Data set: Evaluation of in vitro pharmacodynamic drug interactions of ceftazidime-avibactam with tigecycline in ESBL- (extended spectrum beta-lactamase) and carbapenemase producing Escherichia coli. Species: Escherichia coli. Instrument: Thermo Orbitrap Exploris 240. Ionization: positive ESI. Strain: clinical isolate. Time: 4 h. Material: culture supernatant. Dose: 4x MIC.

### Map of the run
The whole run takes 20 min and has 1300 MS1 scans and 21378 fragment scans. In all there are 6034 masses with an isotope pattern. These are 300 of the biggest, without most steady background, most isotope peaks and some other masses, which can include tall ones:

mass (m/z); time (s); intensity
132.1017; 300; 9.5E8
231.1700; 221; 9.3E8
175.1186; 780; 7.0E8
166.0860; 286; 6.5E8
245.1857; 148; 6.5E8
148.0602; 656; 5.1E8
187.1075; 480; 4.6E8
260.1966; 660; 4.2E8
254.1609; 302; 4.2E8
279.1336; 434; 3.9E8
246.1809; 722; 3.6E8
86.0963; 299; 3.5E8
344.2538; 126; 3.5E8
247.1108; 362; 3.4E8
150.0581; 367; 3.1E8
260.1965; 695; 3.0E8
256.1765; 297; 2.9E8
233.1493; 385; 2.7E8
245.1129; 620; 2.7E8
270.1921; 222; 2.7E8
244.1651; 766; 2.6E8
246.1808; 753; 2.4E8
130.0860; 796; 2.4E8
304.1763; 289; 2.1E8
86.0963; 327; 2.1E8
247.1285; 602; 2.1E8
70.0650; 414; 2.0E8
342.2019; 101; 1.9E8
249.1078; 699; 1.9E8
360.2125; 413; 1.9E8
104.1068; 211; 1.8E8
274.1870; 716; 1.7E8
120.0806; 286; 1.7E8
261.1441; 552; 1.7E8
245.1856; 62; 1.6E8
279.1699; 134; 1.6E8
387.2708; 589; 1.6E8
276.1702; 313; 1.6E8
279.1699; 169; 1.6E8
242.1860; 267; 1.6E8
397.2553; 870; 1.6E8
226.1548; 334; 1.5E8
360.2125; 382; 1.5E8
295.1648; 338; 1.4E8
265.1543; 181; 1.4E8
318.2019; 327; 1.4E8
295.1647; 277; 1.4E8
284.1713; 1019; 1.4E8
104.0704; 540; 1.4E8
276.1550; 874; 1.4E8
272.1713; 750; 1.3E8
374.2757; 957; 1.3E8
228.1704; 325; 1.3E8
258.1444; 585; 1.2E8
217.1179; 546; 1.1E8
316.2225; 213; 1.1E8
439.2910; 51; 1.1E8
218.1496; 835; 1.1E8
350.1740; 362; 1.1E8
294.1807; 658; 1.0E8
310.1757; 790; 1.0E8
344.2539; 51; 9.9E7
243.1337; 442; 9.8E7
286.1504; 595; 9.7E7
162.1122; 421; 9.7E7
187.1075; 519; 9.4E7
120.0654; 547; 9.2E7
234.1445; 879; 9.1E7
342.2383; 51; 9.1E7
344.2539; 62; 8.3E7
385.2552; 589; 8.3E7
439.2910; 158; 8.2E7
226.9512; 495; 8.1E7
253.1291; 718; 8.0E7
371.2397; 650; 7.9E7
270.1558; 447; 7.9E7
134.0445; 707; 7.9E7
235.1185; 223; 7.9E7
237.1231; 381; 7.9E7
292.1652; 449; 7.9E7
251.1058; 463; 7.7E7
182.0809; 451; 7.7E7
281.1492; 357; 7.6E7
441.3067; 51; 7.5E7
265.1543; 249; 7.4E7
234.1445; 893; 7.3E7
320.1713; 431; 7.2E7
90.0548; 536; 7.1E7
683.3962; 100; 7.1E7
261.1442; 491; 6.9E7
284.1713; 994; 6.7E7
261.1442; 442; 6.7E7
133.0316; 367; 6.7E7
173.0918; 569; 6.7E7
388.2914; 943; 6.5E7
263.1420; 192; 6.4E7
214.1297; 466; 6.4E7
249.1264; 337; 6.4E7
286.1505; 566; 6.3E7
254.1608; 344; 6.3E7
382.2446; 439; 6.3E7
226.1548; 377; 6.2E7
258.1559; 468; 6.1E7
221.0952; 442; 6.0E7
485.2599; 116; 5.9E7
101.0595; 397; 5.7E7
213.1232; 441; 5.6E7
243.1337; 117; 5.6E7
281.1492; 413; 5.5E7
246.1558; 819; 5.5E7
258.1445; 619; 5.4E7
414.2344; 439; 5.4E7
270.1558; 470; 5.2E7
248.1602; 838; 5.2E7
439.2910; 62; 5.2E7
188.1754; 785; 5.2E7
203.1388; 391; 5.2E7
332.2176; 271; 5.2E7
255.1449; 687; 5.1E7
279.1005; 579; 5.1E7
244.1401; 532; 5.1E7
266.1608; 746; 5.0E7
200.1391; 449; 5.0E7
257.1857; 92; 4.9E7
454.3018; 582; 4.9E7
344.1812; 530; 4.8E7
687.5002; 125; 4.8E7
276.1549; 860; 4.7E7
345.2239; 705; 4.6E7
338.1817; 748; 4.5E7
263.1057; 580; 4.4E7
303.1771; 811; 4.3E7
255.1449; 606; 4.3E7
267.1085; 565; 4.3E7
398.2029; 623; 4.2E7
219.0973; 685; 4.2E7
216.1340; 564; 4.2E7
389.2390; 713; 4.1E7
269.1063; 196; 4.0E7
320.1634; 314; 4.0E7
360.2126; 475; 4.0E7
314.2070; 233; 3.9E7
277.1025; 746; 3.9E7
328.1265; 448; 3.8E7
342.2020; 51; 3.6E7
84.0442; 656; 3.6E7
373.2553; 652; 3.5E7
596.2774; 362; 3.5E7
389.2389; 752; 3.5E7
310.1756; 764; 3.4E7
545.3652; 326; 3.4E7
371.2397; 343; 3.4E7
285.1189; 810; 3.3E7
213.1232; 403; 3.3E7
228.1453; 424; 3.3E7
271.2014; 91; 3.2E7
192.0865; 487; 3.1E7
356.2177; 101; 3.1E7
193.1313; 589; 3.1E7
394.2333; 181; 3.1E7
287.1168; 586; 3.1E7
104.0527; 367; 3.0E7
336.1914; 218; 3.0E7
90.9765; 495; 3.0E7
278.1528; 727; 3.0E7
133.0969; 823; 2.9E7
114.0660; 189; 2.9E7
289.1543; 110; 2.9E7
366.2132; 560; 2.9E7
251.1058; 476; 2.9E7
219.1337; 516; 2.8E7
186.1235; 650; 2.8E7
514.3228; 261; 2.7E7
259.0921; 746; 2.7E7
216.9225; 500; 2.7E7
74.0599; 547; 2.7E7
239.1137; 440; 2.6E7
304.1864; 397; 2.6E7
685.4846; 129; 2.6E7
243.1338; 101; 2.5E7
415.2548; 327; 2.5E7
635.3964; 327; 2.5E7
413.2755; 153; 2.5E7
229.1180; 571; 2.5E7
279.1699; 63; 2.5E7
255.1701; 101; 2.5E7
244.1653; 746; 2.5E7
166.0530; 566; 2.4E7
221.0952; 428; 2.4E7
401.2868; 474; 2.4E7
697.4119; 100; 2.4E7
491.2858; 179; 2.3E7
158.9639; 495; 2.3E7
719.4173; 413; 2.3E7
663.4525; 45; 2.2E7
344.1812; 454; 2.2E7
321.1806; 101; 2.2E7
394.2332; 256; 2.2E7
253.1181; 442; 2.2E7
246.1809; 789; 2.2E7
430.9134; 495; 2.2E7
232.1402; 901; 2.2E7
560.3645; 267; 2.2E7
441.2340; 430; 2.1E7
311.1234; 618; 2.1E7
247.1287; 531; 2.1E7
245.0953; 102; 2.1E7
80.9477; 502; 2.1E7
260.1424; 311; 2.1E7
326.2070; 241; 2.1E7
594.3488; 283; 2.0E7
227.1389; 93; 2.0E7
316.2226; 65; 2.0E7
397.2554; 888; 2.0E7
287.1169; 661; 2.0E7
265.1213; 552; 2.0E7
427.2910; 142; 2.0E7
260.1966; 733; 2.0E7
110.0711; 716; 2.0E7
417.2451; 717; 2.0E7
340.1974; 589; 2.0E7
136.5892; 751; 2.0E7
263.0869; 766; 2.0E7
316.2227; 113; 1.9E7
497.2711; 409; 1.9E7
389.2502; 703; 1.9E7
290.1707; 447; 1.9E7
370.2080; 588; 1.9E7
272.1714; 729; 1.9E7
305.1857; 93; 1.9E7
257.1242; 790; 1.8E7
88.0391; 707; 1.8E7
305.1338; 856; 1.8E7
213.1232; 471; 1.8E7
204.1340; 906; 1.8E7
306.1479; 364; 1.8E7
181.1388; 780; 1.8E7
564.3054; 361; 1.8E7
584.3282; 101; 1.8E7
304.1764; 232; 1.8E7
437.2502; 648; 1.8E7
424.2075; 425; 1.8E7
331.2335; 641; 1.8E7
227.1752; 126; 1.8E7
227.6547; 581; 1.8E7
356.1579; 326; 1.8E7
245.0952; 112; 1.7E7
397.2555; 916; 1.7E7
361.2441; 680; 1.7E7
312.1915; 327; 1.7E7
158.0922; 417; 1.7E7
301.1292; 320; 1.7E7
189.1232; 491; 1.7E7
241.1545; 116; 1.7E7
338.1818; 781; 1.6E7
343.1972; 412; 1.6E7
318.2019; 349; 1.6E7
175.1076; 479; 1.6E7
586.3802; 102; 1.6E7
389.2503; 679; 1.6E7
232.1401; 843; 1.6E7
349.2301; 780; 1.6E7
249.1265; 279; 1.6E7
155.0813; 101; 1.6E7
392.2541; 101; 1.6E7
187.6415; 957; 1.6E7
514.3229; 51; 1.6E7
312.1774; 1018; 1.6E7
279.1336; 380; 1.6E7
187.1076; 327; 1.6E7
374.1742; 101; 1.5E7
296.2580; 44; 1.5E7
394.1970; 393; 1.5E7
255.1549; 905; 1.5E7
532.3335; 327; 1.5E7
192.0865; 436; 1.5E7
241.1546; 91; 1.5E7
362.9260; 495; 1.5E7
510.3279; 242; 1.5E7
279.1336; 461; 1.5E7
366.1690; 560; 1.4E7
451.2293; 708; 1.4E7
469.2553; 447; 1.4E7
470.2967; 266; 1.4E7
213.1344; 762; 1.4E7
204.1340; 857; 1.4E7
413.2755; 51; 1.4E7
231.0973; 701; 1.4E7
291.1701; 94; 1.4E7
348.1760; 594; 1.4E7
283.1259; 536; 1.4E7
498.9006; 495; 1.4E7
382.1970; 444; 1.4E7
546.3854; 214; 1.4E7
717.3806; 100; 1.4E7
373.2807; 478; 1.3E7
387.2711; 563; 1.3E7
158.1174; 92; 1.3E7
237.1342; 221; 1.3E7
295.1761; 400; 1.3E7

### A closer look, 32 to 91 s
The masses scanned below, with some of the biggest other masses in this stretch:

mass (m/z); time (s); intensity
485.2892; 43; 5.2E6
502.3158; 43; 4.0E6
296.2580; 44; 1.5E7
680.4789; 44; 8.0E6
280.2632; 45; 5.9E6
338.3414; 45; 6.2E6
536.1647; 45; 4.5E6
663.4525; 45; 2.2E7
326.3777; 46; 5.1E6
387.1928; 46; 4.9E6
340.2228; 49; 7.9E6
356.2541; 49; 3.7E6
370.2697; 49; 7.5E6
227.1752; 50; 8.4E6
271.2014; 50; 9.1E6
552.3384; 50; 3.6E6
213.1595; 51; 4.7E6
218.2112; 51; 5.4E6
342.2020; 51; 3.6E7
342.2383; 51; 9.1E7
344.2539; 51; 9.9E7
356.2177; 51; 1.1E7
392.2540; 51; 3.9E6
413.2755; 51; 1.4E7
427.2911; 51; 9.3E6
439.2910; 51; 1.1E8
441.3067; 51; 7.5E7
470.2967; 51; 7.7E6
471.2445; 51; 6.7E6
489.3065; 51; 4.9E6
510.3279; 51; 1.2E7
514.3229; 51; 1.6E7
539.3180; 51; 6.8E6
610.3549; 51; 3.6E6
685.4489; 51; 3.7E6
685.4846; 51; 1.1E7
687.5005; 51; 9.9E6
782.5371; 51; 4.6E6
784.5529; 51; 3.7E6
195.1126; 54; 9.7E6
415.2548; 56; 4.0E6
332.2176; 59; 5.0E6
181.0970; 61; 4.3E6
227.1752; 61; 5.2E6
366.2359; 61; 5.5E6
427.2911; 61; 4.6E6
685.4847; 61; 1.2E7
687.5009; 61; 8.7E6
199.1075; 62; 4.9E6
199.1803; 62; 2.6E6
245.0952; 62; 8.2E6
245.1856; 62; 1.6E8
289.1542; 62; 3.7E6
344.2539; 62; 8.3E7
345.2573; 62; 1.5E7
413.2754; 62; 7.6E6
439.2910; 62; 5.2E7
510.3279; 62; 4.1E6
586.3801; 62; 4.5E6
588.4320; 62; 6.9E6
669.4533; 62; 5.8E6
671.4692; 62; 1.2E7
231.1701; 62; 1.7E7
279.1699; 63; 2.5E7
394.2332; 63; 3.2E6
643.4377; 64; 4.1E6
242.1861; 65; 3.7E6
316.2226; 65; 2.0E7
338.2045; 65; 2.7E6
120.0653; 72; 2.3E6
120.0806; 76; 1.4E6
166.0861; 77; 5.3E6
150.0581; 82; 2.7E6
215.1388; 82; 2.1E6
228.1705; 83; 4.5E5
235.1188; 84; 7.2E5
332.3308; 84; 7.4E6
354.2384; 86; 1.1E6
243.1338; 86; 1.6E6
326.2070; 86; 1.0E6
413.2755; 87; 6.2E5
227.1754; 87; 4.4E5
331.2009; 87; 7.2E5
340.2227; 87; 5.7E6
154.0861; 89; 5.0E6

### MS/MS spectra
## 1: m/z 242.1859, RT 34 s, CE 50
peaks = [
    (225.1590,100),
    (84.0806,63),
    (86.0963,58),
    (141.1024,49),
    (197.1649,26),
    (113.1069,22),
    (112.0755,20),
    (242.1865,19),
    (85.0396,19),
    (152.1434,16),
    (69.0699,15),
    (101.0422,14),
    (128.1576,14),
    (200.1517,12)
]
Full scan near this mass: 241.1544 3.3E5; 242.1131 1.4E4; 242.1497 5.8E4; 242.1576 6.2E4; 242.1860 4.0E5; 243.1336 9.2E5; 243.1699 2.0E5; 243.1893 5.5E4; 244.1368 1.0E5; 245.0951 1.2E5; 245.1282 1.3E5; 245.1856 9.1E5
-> The ion is C12H24N3O2+.
Peak assignments: 69.0699 C5H9+ | 84.0806 C5H10N+ | 85.0396 C3H5N2O+ | 86.0963 C5H12N+ | 112.0755 C6H10NO+ | 113.1069 C6H13N2+ | 141.1024 C7H13N2O+ | 152.1434 C10H18N+ | 197.1649 C11H21N2O+ | 225.1590 C12H21N2O2+ | 242.1865 C12H24N3O2+ (precursor)

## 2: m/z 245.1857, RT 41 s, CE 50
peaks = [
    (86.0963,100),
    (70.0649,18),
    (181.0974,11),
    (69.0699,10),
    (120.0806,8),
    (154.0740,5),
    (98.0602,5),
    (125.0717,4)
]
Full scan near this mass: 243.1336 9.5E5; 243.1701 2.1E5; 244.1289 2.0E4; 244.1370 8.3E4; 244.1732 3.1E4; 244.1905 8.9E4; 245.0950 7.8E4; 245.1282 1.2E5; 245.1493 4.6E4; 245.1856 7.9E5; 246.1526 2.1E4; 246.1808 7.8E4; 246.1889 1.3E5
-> [M+H]+ of C12H24N2O3; a weak lead is H-Leu-Ile-OH, CCC(C)C(NC(=O)C(N)CC(C)C)C(=O)O or something close to it. Class: Carboxylic acids and derivatives.
Peak assignments: 69.0699 C5H9+ | 70.0649 C4H8N+ | 86.0963 C5H12N+ | 98.0602 C5H8NO+ | 120.0806 C8H10N+

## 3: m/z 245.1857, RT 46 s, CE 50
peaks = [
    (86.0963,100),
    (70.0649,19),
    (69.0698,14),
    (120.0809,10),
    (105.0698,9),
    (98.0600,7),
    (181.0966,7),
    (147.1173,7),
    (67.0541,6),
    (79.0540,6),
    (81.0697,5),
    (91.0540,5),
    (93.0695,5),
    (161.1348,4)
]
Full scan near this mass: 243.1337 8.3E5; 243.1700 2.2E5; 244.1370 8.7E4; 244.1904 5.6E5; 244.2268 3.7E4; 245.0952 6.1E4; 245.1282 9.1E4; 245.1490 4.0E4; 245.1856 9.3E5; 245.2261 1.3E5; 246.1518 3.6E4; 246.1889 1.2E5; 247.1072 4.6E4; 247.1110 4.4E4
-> [M+H]+ of C12H24N2O3; a weak lead is H-Leu-Ile-OH, CCC(C)C(NC(=O)C(N)CC(C)C)C(=O)O or something close to it. Class: Carboxylic acids and derivatives.
Peak assignments: 67.0541 C5H7+ | 69.0698 C5H9+ | 70.0649 C4H8N+ | 79.0540 C6H7+ | 81.0697 C6H9+ | 86.0963 C5H12N+ | 91.0540 C7H7+ | 93.0695 C7H9+ | 98.0600 C5H8NO+ | 105.0698 C8H9+ | 120.0809 C8H10N+ | 147.1173 C11H15+

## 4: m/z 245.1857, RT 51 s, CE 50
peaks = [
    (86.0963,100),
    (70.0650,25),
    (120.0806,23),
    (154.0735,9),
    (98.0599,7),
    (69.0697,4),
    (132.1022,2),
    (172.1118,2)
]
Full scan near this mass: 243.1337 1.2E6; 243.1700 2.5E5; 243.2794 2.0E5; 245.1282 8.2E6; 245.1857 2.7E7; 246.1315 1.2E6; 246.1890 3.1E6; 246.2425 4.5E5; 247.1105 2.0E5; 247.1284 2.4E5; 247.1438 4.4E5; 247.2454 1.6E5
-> C12H25N2O3+; most likely C12H24N2O3 as [M+H]+. No structure assigned. Class: Carboxylic acids and derivatives.
Chance of each structure for C12H24N2O3 [M+H]+: Isoleucylisoleucine, CCC(C)C(N)C(=O)NC(C(=O)O)C(C)CC, p=0.08 | H-Leu-Ile-OH, CCC(C)C(NC(=O)C(N)CC(C)C)C(=O)O, p=0.06 | Leucylleucine, CC(C)CC(N)C(=O)NC(CC(C)C)C(=O)O, p=0.05 | H-Ile-Leu-OH, CCC(C)C(N)C(=O)NC(CC(C)C)C(=O)O, p=0.04 | none of these, p=0.77
Peak assignments: 70.0650 C4H8N+ | 86.0963 C5H12N+ | 98.0599 C5H8NO+ | 120.0806 C8H10N+

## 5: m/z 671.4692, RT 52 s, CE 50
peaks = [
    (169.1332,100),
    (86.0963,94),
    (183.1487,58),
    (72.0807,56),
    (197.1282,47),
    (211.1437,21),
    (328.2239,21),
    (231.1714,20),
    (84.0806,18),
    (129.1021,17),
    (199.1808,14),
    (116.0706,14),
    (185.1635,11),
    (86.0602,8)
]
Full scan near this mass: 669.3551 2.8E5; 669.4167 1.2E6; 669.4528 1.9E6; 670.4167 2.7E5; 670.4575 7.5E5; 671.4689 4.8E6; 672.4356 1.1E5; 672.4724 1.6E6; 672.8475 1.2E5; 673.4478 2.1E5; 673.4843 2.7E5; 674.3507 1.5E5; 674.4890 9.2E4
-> Ranked ion formulas (unconfirmed): C33H63N6O8+, score 0.62. Top candidate: [M+H]+ of C33H62N6O8. If C33H63N6O8+: fragments: 211.1437 C11H19N2O2+, 199.1808 C11H23N2O+, 197.1282 C10H17N2O2+, 183.1487 C10H19N2O+, 169.1332 C9H17N2O+, 129.1021 C6H13N2O+, 116.0706 C5H10NO2+, 86.0963 C5H12N+, 86.0602 C4H8NO+, 84.0806 C5H10N+, 72.0807 C4H10N+. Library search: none.

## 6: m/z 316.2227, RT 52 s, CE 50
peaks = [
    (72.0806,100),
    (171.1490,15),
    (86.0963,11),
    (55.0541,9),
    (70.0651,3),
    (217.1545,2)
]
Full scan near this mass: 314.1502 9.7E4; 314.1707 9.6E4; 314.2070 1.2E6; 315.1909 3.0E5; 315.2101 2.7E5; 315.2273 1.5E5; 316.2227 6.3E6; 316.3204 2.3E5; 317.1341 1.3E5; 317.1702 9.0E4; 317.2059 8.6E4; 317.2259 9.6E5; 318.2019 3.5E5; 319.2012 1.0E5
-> [M+H]+ of C15H29N3O4; probably CC(C)C(N)C(=O)NC(C(=O)NC(C(=O)O)C(C)C)C(C)C or a near isomer. Class: Polypeptides.
Peak assignments: 55.0541 C4H7+ | 72.0806 C4H10N+ | 86.0963 C5H12N+ | 171.1490 C9H19N2O+

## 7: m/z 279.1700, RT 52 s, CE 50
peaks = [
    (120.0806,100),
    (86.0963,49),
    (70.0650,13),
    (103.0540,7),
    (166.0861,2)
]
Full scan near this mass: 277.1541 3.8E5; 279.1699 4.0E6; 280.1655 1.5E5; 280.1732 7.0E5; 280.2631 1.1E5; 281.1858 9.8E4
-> [M+H]+ of C15H22N2O3; a weak lead is H-Leu-Phe-OH, CC(C)CC(N)C(=O)NC(Cc1ccccc1)C(=O)O or something close to it. Class: Carboxylic acids and derivatives.
Chance of each structure for C15H22N2O3 [M+H]+: H-Leu-Phe-OH, CC(C)CC(N)C(=O)NC(Cc1ccccc1)C(=O)O, p=0.16 | Phenylalanylisoleucine, CCC(C)C(NC(=O)C(N)Cc1ccccc1)C(=O)O, p=0.11 | H-Ile-Phe, CCC(C)C(N)C(=O)NC(Cc1ccccc1)C(=O)O, p=0.08 | H-Phe-Leu-OH, CC(C)CC(NC(=O)C(N)Cc1ccccc1)C(=O)O, p=0.03 | none of these, p=0.62
Peak assignments: 70.0650 C4H8N+ | 86.0963 C5H12N+ | 103.0540 C8H7+ | 120.0806 C8H10N+

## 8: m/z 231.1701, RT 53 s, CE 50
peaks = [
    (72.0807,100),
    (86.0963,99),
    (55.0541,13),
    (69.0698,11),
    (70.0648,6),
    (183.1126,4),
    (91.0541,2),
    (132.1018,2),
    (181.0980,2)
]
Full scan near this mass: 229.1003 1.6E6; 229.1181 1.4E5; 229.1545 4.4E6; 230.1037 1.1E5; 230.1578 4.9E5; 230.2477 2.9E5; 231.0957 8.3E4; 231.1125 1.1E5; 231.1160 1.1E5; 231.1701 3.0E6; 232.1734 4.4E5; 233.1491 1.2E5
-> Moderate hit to ValylIsoleucine, CCC(C)C(NC(=O)C(N)C(C)C)C(=O)O; C11H22N2O3 as [M+H]+. The formula is firmer than the structure. Ambiguous: Leucylvaline (CC(C)CC(N)C(=O)NC(C(=O)O)C(C)C) fits too. Class: Carboxylic acids and derivatives.
Peak assignments: 55.0541 C4H7+ | 70.0648 C4H8N+ | 72.0807 C4H10N+ | 86.0963 C5H12N+ | 132.1018 C6H14NO2+

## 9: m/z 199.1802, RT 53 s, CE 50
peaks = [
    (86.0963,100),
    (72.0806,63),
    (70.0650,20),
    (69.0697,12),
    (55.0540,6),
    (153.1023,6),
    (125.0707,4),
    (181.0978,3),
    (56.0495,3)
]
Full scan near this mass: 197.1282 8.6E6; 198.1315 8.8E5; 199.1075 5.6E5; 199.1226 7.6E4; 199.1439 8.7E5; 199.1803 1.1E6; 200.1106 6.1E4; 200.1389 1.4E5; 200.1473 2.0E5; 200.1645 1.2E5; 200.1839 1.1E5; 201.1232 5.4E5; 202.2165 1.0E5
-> The ion is C11H23N2O+.
Peak assignments: 55.0540 C4H7+ | 69.0697 C5H9+ | 70.0650 C4H8N+ | 72.0806 C4H10N+ | 86.0963 C5H12N+

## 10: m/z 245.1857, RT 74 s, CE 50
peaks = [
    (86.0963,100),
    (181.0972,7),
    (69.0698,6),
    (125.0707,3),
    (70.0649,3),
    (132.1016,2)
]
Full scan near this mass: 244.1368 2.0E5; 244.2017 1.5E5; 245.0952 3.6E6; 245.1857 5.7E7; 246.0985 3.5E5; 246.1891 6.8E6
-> [M+H]+ of C12H24N2O3; a weak lead is H-Leu-Ile-OH, CCC(C)C(NC(=O)C(N)CC(C)C)C(=O)O or something close to it. Class: Carboxylic acids and derivatives.
Peak assignments: 69.0698 C5H9+ | 86.0963 C5H12N+

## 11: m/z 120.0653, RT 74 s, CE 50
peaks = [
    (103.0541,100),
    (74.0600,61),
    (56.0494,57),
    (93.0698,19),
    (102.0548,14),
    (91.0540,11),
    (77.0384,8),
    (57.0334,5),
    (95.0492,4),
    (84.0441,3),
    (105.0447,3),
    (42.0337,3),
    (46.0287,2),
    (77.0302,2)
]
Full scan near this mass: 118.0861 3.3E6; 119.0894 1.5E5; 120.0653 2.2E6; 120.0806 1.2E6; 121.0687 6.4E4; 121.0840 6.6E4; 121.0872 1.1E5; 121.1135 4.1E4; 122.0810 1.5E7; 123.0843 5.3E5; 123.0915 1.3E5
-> The ion is C4H10NO3+. Class: Carboxylic acids and derivatives.
Peak assignments: 56.0494 C3H6N+ | 57.0334 C3H5O+ | 74.0600 C3H8NO+ | 102.0548 C4H8NO2+

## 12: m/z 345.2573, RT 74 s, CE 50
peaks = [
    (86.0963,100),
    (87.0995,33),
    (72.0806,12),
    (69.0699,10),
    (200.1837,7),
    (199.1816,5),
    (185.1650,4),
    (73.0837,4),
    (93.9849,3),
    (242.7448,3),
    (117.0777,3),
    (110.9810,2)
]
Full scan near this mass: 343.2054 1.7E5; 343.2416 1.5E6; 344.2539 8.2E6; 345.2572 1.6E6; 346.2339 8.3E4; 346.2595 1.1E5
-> [M+H]+ of C17H33N3O4; a weak lead is Leu-Ile-Val, CCC(C)C(NC(=O)C(N)CC(C)C)C(=O)NC(C(=O)O)C(C)C or something close to it. What was isolated is the M+1 isotope of that ion.

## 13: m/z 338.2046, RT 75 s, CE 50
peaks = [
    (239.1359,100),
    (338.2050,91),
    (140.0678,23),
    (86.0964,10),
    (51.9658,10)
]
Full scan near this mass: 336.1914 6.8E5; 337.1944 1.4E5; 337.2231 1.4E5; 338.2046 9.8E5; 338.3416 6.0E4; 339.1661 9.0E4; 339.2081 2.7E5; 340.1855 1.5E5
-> This mass peaks at the same time as that of scan 6, and the two masses fit one molecule, C15H29N3O4, as [M+H]+ there and [M+Na]+ here. The ion is then C15H29N3NaO4+.
Chance of each structure for C15H29N3O4 [M+Na]+: Ile-Ala-Ile, CCC(C)C(N)C(=O)NC(C)C(=O)NC(C(=O)O)C(C)CC, p=0.06 | Ala-Ile-Ile, CCC(C)C(NC(=O)C(NC(=O)C(C)N)C(C)CC)C(=O)O, p=0.06 | CC(C)C(N)C(=O)NC(C(=O)NC(C(=O)O)C(C)C)C(C)C, p=0.05 | Ile-Ile-Ala, CCC(C)C(N)C(=O)NC(C(=O)NC(C)C(=O)O)C(C)CC, p=0.04 | none of these, p=0.79
Peak assignments: 86.0964 C5H12N+ | 140.0678 C5H11NNaO2+ | 239.1359 C10H20N2NaO3+ | 338.2050 C15H29N3NaO4+ (precursor)

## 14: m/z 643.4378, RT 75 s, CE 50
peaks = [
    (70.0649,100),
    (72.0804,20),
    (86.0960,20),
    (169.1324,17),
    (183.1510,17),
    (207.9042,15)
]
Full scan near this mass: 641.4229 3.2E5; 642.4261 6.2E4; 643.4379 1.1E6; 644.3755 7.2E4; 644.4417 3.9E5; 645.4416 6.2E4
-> Tentative composition C31H59N6O8+.
Peak assignments: 70.0649 C4H8N+ | 72.0804 C4H10N+ | 86.0960 C5H12N+

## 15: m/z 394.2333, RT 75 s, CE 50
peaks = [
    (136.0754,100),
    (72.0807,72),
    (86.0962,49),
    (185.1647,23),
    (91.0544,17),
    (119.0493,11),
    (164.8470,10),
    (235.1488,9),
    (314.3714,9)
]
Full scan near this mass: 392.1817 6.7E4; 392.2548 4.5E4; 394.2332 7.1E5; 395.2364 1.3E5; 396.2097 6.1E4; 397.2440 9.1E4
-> [M+H]+ of C20H31N3O5; a weak lead is Tyr-Val-Leu, CC(C)CC(NC(=O)C(NC(=O)C(N)Cc1ccc(O)cc1)C(C)C)C(=O)O or something close to it.
Chance of each structure for C20H31N3O5 [M+H]+: Tyr-Val-Leu, CC(C)CC(NC(=O)C(NC(=O)C(N)Cc1ccc(O)cc1)C(C)C)C(=O)O, p=0.25 | Tyr-Val-Ile, CCC(C)C(NC(=O)C(NC(=O)C(N)Cc1ccc(O)cc1)C(C)C)C(=O)O, p=0.07 | none of these, p=0.68
Peak assignments: 72.0807 C4H10N+ | 86.0962 C5H12N+ | 91.0544 C7H7+ | 119.0493 C8H7O+ | 136.0754 C8H10NO+ | 185.1647 C10H21N2O+ | 235.1488 C18H19+

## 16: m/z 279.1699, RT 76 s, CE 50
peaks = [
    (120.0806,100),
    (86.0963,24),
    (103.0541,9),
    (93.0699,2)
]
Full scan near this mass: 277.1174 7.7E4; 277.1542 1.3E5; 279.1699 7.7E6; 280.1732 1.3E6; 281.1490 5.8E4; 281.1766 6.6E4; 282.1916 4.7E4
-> [M+H]+ of C15H22N2O3; a weak lead is H-Phe-Leu-OH, CC(C)CC(NC(=O)C(N)Cc1ccccc1)C(=O)O or something close to it. Class: Carboxylic acids and derivatives.
Peak assignments: 86.0963 C5H12N+ | 103.0541 C8H7+ | 120.0806 C8H10N+

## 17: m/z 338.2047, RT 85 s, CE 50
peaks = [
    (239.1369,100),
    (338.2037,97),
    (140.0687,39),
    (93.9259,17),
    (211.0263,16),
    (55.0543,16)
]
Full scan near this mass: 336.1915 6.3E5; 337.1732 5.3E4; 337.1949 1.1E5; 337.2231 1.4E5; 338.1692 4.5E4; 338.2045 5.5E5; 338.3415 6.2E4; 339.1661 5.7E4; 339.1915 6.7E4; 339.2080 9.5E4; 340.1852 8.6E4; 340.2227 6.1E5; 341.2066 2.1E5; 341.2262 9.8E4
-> This mass peaks at the same time as that of scan 6, and together they fit one molecule, C15H29N3O4, as [M+H]+ there and [M+Na]+ here. The ion is then C15H29N3NaO4+.
Chance of each structure for C15H29N3O4 [M+Na]+: CC(C)C(N)C(=O)NC(C(=O)NC(C(=O)O)C(C)C)C(C)C, p=0.28 | Ile-Ala-Ile, CCC(C)C(N)C(=O)NC(C)C(=O)NC(C(=O)O)C(C)CC, p=0.11 | Ala-Ile-Ile, CCC(C)C(NC(=O)C(NC(=O)C(C)N)C(C)CC)C(=O)O, p=0.08 | Ala-Leu-Ile, CCC(C)C(NC(=O)C(CC(C)C)NC(=O)C(C)N)C(=O)O, p=0.05 | Ala-Ile-Leu, CCC(C)C(NC(=O)C(C)N)C(=O)NC(CC(C)C)C(=O)O, p=0.04 | none of these, p=0.44
Peak assignments: 55.0543 C4H7+ | 140.0687 C5H11NNaO2+ | 239.1369 C10H20N2NaO3+ | 338.2037 C15H29N3NaO4+ (precursor)

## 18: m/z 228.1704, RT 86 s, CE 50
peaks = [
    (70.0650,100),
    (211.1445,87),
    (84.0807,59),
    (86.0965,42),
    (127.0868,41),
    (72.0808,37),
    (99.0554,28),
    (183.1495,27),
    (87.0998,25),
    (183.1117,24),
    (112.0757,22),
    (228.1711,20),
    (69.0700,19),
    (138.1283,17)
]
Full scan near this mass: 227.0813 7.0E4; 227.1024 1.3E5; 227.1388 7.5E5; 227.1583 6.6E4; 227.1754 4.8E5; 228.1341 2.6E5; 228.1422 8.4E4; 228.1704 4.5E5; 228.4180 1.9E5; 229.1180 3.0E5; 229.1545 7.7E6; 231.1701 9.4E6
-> The ion is C11H22N3O2+.
Chance of each structure for C11H21N3O2 [M+H]+: CC(C)CC1NC(=O)C(CCCN)NC1=O (in silico), p=0.07 | 3-(4-aminobutyl)-6-propan-2-ylpiperazine-2,5-dione, CC(C)C1NC(=O)C(CCCCN)NC1=O (in silico), p=0.04 | none of these, p=0.89
Peak assignments: 69.0700 C5H9+ | 70.0650 C4H8N+ | 72.0808 C4H10N+ | 84.0807 C5H10N+ | 86.0965 C5H12N+ | 99.0554 C4H7N2O+ | 112.0757 C6H10NO+ | 127.0868 C6H11N2O+ | 138.1283 C9H16N+ | 183.1117 C9H15N2O2+ | 183.1495 C10H19N2O+ | 211.1445 C11H19N2O2+ | 228.1711 C11H22N3O2+ (precursor)

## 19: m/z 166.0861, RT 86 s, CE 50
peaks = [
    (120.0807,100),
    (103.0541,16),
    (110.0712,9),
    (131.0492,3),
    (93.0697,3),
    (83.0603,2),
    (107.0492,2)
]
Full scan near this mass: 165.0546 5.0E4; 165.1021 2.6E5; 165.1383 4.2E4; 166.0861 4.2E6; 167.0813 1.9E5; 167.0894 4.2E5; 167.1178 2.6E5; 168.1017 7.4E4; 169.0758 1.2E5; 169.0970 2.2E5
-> The ion is C9H12NO2+. Class: Carboxylic acids and derivatives. Possibly formed in the source.
Peak assignments: 103.0541 C8H7+ | 120.0807 C8H10N+

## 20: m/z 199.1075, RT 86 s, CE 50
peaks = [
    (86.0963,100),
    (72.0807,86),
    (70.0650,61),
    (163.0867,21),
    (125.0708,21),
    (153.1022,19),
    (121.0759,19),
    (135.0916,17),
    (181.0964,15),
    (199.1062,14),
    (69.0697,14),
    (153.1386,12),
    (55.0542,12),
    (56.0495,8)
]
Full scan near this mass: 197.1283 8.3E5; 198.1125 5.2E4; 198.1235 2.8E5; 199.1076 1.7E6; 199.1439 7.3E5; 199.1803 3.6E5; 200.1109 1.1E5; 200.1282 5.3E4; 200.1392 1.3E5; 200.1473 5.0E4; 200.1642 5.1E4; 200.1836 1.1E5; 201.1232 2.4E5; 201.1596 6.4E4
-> The ion is C9H15N2O3+.
Peak assignments: 55.0542 C4H7+ | 56.0495 C3H6N+ | 69.0697 C5H9+ | 70.0650 C4H8N+ | 72.0807 C4H10N+ | 86.0963 C5H12N+ | 121.0759 C7H9N2+ | 125.0708 C6H9N2O+ | 135.0916 C8H11N2+ | 153.1022 C8H13N2O+ | 163.0867 C9H11N2O+ | 181.0964 C9H13N2O2+ | 199.1062 C9H15N2O3+ (precursor)

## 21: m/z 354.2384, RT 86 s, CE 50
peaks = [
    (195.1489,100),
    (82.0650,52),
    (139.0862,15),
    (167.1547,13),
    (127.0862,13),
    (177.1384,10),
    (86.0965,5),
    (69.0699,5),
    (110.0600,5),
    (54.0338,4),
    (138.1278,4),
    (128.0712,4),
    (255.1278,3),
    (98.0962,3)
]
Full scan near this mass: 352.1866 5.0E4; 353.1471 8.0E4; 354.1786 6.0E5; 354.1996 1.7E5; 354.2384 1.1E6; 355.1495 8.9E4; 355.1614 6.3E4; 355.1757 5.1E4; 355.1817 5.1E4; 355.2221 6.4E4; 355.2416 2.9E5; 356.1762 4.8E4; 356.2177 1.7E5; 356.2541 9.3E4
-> C18H32N3O4+; most likely C18H31N3O4 as [M+H]+. No structure assigned. Class: Carboxylic acids and derivatives.
Peak assignments: 54.0338 C3H4N+ | 69.0699 C5H9+ | 82.0650 C5H8N+ | 86.0965 C5H12N+ | 110.0600 C6H8NO+ | 127.0862 C6H11N2O+ | 128.0712 C6H10NO2+ | 138.1278 C9H16N+ | 139.0862 C7H11N2O+ | 167.1547 C10H19N2+ | 177.1384 C11H17N2+ | 195.1489 C11H19N2O+

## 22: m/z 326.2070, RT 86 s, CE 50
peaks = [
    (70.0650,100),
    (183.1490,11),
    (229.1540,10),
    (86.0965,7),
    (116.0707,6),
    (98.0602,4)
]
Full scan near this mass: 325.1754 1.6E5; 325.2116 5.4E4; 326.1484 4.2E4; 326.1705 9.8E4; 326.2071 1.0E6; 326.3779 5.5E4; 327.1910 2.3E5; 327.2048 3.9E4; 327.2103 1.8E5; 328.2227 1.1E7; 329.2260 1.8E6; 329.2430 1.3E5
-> The ion is C16H28N3O4+.
Peak assignments: 70.0650 C4H8N+ | 86.0965 C5H12N+ | 98.0602 C5H8NO+ | 116.0707 C5H10NO2+ | 183.1490 C10H19N2O+ | 229.1540 C11H21N2O3+

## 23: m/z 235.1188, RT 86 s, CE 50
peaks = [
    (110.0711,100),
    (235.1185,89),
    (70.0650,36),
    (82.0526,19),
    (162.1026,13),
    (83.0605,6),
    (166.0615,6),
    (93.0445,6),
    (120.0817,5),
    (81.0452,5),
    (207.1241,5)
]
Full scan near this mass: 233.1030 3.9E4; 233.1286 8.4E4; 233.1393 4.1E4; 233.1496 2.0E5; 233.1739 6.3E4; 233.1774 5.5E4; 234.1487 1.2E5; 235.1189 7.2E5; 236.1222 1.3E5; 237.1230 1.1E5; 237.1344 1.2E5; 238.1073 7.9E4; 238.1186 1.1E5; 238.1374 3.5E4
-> C11H14N4O2, seen as [M+H]+. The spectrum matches Cyclo(his-pro), O=C1NC(Cc2cnc[nH]2)C(=O)N2CCCC12 (MSI level 2). Compound class: Organic acids and derivatives > Carboxylic acids and derivatives.
Peak assignments: 70.0650 C4H8N+ | 81.0452 C4H5N2+ | 83.0605 C4H7N2+ | 93.0445 C5H5N2+ | 110.0711 C5H8N3+ | 162.1026 C9H12N3+ | 166.0615 C7H8N3O2+ | 207.1241 C10H15N4O+ | 235.1185 C11H15N4O2+ (precursor)

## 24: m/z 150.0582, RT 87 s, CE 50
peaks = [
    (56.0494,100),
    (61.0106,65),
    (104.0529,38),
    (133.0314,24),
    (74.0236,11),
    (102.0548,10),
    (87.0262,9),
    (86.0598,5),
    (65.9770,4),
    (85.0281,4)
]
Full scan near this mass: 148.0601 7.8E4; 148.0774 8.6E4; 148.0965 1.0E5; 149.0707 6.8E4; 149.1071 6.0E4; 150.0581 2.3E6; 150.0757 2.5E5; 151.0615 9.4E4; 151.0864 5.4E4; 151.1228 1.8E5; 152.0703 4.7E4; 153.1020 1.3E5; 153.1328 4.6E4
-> [M+H]+ of Methionine (C5H11NO2S); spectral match. OC(=O)C(N)CCSC. (Organic acids and derivatives > Carboxylic acids and derivatives).
Peak assignments: 56.0494 C3H6N+ | 61.0106 C2H5S+ | 74.0236 C2H4NO2+ | 85.0281 C4H5O2+ | 87.0262 C4H7S+ | 102.0548 C4H8NO2+ | 104.0529 C4H10NS+ | 133.0314 C5H9O2S+

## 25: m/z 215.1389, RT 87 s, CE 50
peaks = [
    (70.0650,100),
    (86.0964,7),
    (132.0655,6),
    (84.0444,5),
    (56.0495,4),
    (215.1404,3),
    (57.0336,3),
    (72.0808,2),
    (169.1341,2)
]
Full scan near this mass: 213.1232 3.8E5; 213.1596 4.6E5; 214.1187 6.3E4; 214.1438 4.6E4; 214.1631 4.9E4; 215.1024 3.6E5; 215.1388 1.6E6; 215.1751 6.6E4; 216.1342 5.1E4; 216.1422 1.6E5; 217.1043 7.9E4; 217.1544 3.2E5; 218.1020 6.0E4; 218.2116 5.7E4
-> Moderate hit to H-Pro-Val-OH, CC(C)C(NC(=O)C1CCCN1)C(=O)O; C10H18N2O3 as [M+H]+. The formula is firmer than the structure. Class: Organic acids and derivatives / Carboxylic acids and derivatives.
Peak assignments: 70.0650 C4H8N+ | 72.0808 C4H10N+ | 84.0444 C4H6NO+ | 86.0964 C5H12N+ | 169.1341 C9H17N2O+ | 215.1404 C10H19N2O3+ (precursor)

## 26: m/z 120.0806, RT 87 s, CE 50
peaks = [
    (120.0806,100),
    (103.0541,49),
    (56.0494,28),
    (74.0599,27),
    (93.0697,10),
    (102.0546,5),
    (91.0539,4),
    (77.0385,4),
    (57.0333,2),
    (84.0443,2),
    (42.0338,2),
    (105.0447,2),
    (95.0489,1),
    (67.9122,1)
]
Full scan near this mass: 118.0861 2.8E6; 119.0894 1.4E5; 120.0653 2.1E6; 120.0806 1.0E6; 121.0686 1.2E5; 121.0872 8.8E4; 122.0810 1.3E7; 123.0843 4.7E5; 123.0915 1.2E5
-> The ion is C8H10N+.
Peak assignments: 56.0494 C3H6N+ | 77.0385 C6H5+ | 91.0539 C7H7+ | 93.0697 C7H9+ | 103.0541 C8H7+ | 120.0806 C8H10N+ (precursor)

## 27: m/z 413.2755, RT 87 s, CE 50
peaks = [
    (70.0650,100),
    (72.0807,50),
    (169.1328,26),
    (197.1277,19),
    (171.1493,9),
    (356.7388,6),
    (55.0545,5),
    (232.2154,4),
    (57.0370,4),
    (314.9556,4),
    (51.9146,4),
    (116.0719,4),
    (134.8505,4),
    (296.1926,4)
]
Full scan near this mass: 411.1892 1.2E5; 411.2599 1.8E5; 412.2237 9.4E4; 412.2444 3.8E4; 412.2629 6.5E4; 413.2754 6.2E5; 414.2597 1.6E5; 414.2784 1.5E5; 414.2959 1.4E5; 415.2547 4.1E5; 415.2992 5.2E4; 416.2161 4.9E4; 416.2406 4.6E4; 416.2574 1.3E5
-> C20H37N4O5+; most likely C20H36N4O5 as [M+H]+. No structure assigned. Class: Polypeptides.
Chance of each structure for C20H36N4O5 [M+H]+: CC(C)C(NC(=O)C(NC(=O)C(NC(=O)C1CCCN1)C(C)C)C(C)C)C(=O)O (in silico), p=0.20 | none of these, p=0.80
Peak assignments: 55.0545 C4H7+ | 70.0650 C4H8N+ | 72.0807 C4H10N+ | 169.1328 C9H17N2O+ | 171.1493 C9H19N2O+ | 197.1277 C10H17N2O2+

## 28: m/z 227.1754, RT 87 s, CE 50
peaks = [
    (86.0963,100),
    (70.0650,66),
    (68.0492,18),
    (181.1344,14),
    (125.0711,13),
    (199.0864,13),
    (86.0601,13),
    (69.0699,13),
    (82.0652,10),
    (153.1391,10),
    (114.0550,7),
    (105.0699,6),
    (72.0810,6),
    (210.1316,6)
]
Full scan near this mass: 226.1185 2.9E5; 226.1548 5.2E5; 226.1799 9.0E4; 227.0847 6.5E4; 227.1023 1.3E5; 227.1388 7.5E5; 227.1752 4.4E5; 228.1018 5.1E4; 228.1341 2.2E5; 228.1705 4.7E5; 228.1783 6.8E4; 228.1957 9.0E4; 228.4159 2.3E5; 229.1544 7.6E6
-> The ion is C12H23N2O2+. Class: Carboxylic acids and derivatives.
Peak assignments: 68.0492 C4H6N+ | 69.0699 C5H9+ | 70.0650 C4H8N+ | 72.0810 C4H10N+ | 82.0652 C5H8N+ | 86.0601 C4H8NO+ | 86.0963 C5H12N+ | 105.0699 C8H9+ | 114.0550 C5H8NO2+ | 125.0711 C6H9N2O+ | 153.1391 C9H17N2+

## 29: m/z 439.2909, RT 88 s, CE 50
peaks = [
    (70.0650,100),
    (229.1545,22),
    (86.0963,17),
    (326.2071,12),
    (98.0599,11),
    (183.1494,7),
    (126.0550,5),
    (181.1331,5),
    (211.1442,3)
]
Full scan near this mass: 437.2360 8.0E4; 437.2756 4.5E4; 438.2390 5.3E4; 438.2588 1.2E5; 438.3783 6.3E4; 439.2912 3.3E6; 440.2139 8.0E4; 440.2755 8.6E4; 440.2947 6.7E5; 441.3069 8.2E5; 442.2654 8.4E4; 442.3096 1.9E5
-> C22H39N4O5+; most likely C22H38N4O5 as [M+H]+. No structure assigned. Class: Polypeptides.
Chance of each structure for C22H38N4O5 [M+H]+: CC(C)CC(N)C(=O)N1CCCC1C(=O)N1CCCC1C(=O)NC(CC(C)C)C(=O)O, p=0.04 | CCC(C)C(NC(=O)C1CCCN1C(=O)C1CCCN1C(=O)C(N)CC(C)C)C(=O)O (in silico), p=0.04 | CCC(C)C(N)C(=O)N1CCCC1C(=O)N1CCCC1C(=O)NC(C(=O)O)C(C)CC (in silico), p=0.03 | CCC(C)C(N)C(=O)N1CCCC1C(=O)N1CCCC1C(=O)NC(CC(C)C)C(=O)O (in silico), p=0.03 | none of these, p=0.86
Peak assignments: 70.0650 C4H8N+ | 86.0963 C5H12N+ | 98.0599 C5H8NO+ | 126.0550 C6H8NO2+ | 181.1331 C10H17N2O+ | 183.1494 C10H19N2O+ | 229.1545 C11H21N2O3+ | 326.2071 C16H28N3O4+

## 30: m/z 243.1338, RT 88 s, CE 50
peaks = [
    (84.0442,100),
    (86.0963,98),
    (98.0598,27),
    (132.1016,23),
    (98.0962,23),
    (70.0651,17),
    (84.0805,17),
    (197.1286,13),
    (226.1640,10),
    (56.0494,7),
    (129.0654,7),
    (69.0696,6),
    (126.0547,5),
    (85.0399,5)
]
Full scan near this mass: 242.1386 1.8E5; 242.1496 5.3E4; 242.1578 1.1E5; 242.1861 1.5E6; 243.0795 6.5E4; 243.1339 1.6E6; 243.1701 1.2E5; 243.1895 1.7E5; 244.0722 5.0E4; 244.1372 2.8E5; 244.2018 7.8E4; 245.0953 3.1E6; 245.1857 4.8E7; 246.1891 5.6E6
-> The ion is C11H19N2O4+. Class: Carboxylic acids and derivatives.
Peak assignments: 56.0494 C3H6N+ | 69.0696 C5H9+ | 70.0651 C4H8N+ | 84.0442 C4H6NO+ | 84.0805 C5H10N+ | 85.0399 C3H5N2O+ | 86.0963 C5H12N+ | 98.0598 C5H8NO+ | 98.0962 C6H12N+ | 126.0547 C6H8NO2+ | 129.0654 C5H9N2O2+ | 132.1016 C6H14NO2+ | 197.1286 C10H17N2O2+

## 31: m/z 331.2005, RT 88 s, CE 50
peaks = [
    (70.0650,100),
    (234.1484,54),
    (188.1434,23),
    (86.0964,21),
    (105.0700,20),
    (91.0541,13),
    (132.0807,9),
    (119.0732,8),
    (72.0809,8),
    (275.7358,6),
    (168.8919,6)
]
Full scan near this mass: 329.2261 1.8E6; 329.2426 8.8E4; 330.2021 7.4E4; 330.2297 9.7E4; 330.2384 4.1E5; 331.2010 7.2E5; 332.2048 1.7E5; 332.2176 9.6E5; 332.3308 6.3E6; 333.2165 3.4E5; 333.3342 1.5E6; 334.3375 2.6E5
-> The ion is C19H27N2O3+. Class: Carboxylic acids and derivatives.
Peak assignments: 70.0650 C4H8N+ | 72.0809 C4H10N+ | 86.0964 C5H12N+ | 91.0541 C7H7+ | 105.0700 C8H9+ | 132.0807 C9H10N+ | 188.1434 C13H18N+ | 234.1484 C14H20NO2+

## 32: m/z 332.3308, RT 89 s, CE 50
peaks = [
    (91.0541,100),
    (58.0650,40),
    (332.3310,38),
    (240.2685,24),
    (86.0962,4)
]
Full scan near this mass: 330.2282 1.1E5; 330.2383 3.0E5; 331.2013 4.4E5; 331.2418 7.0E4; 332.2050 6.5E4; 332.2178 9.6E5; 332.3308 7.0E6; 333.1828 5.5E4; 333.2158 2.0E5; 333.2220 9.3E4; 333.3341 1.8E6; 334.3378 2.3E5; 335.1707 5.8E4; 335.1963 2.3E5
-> The ion is C23H42N+. Class: Benzene and substituted derivatives.
Peak assignments: 58.0650 C3H8N+ | 91.0541 C7H7+ | 240.2685 C16H34N+ | 332.3310 C23H42N+ (precursor)

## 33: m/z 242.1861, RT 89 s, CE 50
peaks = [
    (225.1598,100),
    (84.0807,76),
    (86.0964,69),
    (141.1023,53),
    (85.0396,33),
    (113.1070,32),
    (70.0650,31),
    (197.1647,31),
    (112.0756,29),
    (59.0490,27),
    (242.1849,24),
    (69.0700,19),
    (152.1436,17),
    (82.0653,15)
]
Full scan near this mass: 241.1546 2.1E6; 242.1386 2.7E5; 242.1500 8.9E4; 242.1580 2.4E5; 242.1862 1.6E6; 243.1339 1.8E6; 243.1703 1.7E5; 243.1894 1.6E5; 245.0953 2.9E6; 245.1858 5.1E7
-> C12H24N3O2+; most likely C12H23N3O2 as [M+H]+. No structure assigned.
Chance of each structure for C12H23N3O2 [M+H]+: 3-(4-aminobutyl)-6-(2-methylpropyl)piperazine-2,5-dione, CC(C)CC1NC(=O)C(CCCCN)NC1=O, p=0.34 | 3-(4-aminobutyl)-6-[(2S)-butan-2-yl]piperazine-2,5-dione, CCC(C)C1NC(=O)C(CCCCN)NC1=O (in silico), p=0.12 | none of these, p=0.54
Peak assignments: 59.0490 C3H7O+ | 69.0700 C5H9+ | 70.0650 C4H8N+ | 82.0653 C5H8N+ | 84.0807 C5H10N+ | 85.0396 C3H5N2O+ | 86.0964 C5H12N+ | 112.0756 C6H10NO+ | 113.1070 C6H13N2+ | 141.1023 C7H13N2O+ | 152.1436 C10H18N+ | 197.1647 C11H21N2O+ | 225.1598 C12H21N2O2+ | 242.1849 C12H24N3O2+ (precursor)

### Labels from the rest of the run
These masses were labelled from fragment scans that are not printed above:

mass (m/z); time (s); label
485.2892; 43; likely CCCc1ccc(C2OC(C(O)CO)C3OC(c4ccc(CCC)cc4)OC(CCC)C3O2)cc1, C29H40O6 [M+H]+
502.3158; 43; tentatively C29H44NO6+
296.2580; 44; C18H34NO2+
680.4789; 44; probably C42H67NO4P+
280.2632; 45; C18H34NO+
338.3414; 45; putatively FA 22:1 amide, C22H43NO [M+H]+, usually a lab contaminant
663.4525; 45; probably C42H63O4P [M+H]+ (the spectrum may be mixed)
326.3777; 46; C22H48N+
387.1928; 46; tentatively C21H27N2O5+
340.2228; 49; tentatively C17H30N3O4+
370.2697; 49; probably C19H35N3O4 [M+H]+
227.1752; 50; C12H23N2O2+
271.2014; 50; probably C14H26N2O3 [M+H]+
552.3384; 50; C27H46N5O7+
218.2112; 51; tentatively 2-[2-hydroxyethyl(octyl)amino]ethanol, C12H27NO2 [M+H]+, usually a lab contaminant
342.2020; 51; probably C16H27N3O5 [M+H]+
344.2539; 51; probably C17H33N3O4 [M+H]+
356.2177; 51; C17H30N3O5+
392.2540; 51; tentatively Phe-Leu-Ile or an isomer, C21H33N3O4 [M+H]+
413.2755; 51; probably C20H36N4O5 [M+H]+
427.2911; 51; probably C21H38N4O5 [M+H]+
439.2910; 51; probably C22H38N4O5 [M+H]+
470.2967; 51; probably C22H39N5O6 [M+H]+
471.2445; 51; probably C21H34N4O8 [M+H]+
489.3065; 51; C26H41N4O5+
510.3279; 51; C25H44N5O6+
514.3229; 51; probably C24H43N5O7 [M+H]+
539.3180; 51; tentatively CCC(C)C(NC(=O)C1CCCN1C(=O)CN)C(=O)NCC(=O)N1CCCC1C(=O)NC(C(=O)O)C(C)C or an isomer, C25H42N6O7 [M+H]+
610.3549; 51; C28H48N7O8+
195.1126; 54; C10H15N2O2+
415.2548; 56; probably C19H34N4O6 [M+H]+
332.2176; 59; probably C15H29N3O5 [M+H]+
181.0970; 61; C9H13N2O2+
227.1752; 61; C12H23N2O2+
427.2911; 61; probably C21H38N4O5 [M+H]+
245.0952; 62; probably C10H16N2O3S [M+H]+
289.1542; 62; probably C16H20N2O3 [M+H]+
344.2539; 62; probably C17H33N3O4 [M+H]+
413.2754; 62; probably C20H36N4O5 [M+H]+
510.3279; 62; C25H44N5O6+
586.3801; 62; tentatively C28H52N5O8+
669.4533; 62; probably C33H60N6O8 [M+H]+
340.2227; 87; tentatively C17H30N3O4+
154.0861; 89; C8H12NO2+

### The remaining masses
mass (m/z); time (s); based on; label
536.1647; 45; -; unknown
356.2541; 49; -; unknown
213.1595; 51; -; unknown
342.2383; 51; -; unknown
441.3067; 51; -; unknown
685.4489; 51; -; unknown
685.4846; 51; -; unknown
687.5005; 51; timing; probably [2M+H]+ of the molecule that gives 344.2539 (C17H33N3O4)
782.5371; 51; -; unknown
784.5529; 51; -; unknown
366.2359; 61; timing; probably [M+Na]+ of the molecule that gives 344.2539 (C17H33N3O4)
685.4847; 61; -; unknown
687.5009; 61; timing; probably [2M+H]+ of the molecule that gives 344.2539 (C17H33N3O4)
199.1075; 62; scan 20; C9H15N2O3+
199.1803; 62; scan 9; C11H23N2O+
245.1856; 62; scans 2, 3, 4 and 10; tentatively H-Leu-Ile-OH or an isomer, C12H24N2O3 [M+H]+
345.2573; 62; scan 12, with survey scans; probably an isotope peak of 344.2539
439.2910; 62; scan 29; probably C22H38N4O5 [M+H]+
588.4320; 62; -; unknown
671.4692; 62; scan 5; unknown
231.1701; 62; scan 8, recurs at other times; tentatively ValylIsoleucine or an isomer, C11H22N2O3 [M+H]+ (perhaps background, or a peak's tail)
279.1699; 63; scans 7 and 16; tentatively H-Leu-Phe-OH or an isomer, C15H22N2O3 [M+H]+
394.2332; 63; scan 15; tentatively Tyr-Val-Leu or an isomer, C20H31N3O5 [M+H]+
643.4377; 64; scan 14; tentatively C31H59N6O8+
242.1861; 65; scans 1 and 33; probably C12H23N3O2 [M+H]+
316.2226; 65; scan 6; likely CC(C)C(N)C(=O)NC(C(=O)NC(C(=O)O)C(C)C)C(C)C or an isomer, C15H29N3O4 [M+H]+
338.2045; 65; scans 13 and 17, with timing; probably [M+Na]+ of the molecule that gives 316.2226 (likely CC(C)C(N)C(=O)NC(C(=O)NC(C(=O)O)C(C)C)C(C)C or an isomer)
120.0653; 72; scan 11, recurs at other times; C4H10NO3+ (perhaps background, or a peak's tail)
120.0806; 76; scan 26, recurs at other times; C8H10N+ (perhaps background, or a peak's tail)
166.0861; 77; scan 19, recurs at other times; C9H12NO2+ (perhaps background, or a peak's tail)
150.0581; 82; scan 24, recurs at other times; putatively Methionine, C5H11NO2S [M+H]+ (perhaps background, or a peak's tail)
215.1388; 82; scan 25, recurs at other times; tentatively H-Pro-Val-OH or an isomer, C10H18N2O3 [M+H]+ (perhaps background, or a peak's tail)
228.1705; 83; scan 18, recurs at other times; C11H22N3O2+ (perhaps background, or a peak's tail)
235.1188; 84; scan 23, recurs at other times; putatively Cyclo(his-pro), C11H14N4O2 [M+H]+ (perhaps background, or a peak's tail)
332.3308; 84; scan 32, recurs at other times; C23H42N+ (perhaps background, or a peak's tail)
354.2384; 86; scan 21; probably C18H31N3O4 [M+H]+
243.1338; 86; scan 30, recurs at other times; C11H19N2O4+ (perhaps background, or a peak's tail)
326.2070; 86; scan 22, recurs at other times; C16H28N3O4+ (perhaps background, or a peak's tail)
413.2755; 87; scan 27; probably C20H36N4O5 [M+H]+
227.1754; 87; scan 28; C12H23N2O2+
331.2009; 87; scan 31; C19H27N2O3+

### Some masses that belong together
- At 51 s, 2 masses probably come from one molecule, C17H33N3O4: 344.2539 [M+H]+ and 687.5005 [2M+H]+.
- At 62 s, 3 masses probably come from one molecule, C17H33N3O4: 344.2539 [M+H]+, 366.2359 [M+Na]+ and 687.5009 [2M+H]+.
- At 65 s, 2 masses probably come from one molecule, likely CC(C)C(N)C(=O)NC(C(=O)NC(C(=O)O)C(C)C)C(C)C or an isomer (C15H29N3O4): 316.2226 [M+H]+ and 338.2045 [M+Na]+.